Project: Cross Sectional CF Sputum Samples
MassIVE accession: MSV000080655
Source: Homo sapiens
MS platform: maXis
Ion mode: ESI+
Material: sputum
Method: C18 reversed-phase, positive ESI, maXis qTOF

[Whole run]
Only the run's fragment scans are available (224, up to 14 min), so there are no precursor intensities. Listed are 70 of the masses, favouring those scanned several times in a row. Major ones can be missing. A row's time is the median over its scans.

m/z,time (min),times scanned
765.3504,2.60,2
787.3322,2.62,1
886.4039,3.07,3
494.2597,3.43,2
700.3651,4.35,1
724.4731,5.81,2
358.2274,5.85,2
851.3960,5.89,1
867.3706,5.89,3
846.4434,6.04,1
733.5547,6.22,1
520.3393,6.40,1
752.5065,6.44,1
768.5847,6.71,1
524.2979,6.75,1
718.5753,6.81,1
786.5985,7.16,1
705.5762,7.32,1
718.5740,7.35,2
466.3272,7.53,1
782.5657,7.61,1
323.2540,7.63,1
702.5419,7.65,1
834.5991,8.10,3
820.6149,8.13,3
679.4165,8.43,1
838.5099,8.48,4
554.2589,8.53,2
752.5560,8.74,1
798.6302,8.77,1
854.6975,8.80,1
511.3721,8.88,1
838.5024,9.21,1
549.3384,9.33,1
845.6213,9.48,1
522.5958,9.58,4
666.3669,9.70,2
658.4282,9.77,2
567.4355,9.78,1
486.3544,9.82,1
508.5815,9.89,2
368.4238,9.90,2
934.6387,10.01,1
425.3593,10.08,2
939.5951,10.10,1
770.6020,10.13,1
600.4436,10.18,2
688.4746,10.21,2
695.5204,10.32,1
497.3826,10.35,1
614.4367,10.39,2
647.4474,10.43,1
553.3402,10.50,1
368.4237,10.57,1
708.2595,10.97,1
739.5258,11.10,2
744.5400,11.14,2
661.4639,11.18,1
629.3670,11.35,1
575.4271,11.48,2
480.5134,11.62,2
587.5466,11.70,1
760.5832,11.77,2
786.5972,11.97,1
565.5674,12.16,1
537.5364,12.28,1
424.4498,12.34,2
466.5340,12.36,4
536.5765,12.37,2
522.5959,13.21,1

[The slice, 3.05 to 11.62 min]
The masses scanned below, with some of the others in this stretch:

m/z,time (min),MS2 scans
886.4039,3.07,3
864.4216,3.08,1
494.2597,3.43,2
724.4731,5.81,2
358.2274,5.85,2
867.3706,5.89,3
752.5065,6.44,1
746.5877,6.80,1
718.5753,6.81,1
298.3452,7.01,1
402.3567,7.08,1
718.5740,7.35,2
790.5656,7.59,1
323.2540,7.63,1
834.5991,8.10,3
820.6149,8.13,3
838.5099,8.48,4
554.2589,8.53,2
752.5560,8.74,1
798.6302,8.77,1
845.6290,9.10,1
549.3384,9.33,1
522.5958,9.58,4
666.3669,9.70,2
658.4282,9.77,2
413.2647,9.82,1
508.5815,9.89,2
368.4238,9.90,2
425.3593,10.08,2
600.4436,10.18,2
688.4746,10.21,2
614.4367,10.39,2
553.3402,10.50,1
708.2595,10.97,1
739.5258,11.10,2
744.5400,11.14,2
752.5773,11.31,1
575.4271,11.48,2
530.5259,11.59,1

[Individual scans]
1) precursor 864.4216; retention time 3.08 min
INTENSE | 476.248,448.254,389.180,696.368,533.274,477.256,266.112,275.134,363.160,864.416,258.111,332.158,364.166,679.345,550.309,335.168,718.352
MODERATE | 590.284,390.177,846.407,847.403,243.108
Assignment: Ion formula probably C37H58N11O13+. Estimated probability 0.58.
Ranked candidates for C37H57N11O13 [M+H]+: 0.07 CCC(C)C(NC(=O)C1CCCN1C(=O)C1CCCN1C(=O)CNC(=O)C1CCC(=O)N1)C(=O)NCC(=O)NCC(=O)NC(CCC(N)=O)C(=O)NC(CCC(N)=O)C(=O)O (in silico) | 0.03 CC(C)CC(NC(=O)C1CCCN1C(=O)C1CCCN1C(=O)CNC(=O)C1CCC(=O)N1)C(=O)NCC(=O)NCC(=O)NC(CCC(N)=O)C(=O)NC(CCC(N)=O)C(=O)O (in silico) | 0.90 something else

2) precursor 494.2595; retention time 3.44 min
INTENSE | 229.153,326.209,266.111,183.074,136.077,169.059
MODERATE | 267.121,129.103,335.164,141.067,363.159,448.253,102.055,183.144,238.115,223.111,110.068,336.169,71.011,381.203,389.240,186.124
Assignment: Neutral losses: CH2O2 to 448.253. By mass alone: 129.103 C6H13N2O+, 102.055 C4H8NO2+.

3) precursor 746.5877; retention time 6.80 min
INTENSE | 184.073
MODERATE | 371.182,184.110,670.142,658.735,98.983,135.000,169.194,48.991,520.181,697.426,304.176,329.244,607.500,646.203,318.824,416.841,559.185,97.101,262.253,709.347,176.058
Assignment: By mass alone: 169.194 C12H25+, 97.101 C7H13+.

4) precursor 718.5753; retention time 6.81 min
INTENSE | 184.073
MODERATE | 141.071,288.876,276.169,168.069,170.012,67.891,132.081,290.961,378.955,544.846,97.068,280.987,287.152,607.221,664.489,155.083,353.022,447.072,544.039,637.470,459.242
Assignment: Tentatively the lipid PC O-32:1 (C40H80NO7P, [M+H]+).

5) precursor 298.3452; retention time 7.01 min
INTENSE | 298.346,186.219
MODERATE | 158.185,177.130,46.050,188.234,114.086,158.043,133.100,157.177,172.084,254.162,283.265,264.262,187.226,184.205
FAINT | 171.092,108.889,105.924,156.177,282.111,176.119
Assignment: Composition C20H44N+; not identified further. A better scan would help confirm this.

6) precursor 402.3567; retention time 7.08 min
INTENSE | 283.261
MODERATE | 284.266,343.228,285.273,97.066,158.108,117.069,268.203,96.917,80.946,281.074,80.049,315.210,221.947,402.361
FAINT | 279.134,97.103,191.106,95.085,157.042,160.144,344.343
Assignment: Ion formula probably C23H48NO4+.

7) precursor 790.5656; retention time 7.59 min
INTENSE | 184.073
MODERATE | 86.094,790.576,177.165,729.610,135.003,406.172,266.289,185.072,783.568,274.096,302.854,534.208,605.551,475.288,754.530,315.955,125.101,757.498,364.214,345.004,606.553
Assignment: Ion formula probably C44H82NNaO7P+. This ion alone may not settle the call. Estimated probability 0.68.

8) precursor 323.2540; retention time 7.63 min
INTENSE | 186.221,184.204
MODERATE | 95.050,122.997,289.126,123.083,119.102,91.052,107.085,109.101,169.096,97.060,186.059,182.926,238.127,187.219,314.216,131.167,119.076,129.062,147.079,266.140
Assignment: By mass alone: 109.101 C8H13+, 107.085 C8H11+, 95.050 C6H7O+.

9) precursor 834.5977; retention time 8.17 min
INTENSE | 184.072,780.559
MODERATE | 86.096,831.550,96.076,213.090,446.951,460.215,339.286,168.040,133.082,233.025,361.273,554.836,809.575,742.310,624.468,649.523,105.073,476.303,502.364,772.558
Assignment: Ion formula probably C48H85NO8P+. A better scan would help confirm this.

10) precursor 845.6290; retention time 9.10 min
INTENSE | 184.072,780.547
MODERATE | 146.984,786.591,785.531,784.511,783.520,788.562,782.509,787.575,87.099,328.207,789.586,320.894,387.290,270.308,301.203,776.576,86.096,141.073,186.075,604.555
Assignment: Tentatively the lipid PC O-42:8 (C50H86NO7P, [M+H]+). What was isolated is the M+1 isotope of that ion. Estimated probability 0.55.

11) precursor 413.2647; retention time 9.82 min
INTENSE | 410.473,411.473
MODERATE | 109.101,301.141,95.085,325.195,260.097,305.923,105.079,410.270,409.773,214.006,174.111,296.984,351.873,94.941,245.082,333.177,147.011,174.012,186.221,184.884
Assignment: Ion formula probably C24H38NaO4+. A better scan would help confirm this. Some main peaks are unassigned, so the spectrum may be mixed.

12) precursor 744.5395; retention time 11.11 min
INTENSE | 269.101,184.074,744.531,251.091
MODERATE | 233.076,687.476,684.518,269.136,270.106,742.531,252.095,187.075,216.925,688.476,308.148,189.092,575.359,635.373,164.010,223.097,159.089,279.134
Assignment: Neutral losses: C4H8 to 688.476, C2H4O2 to 684.518.

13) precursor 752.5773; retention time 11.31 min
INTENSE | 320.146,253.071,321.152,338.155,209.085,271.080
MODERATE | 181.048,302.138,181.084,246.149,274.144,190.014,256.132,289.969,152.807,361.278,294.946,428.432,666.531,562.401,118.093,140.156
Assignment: No confident match or formula.

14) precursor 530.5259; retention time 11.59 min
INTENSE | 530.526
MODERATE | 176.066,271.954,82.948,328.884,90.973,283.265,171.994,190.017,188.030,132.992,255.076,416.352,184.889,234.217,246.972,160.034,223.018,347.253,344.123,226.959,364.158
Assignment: Ion formula probably C34H69NNaO+. This ion alone may not settle the call. Some main peaks are unassigned, so the spectrum may be mixed.

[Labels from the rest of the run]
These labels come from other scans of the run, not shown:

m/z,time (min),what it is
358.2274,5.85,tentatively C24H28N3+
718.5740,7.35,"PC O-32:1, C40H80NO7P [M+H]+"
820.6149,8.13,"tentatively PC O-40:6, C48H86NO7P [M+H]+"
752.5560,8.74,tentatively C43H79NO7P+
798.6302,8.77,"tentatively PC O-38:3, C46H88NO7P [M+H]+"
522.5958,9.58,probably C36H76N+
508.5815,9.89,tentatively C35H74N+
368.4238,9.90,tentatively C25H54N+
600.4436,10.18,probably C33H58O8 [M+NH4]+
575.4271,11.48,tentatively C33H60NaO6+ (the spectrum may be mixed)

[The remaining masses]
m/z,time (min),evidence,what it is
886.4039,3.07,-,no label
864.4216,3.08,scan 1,tentatively C37H58N11O13+
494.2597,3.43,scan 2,no label
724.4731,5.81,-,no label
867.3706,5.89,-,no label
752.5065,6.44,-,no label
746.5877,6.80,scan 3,no label
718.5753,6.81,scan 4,"tentatively PC O-32:1, C40H80NO7P [M+H]+"
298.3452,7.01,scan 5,probably C20H44N+
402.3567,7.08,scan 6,tentatively C23H48NO4+
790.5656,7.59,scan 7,tentatively C44H82NNaO7P+
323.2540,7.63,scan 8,no label
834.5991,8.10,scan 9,tentatively C48H85NO8P+
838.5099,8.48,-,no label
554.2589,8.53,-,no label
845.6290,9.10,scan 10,perhaps an isotope peak of C50H87NO7P+
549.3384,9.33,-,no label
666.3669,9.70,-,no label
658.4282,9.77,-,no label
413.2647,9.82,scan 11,tentatively C24H38NaO4+ (the spectrum may be mixed)
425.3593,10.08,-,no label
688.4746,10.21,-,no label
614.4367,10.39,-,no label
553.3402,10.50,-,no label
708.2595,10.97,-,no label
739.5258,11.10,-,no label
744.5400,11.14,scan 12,no label
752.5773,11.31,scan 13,no label
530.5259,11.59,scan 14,tentatively C34H69NNaO+ (the spectrum may be mixed)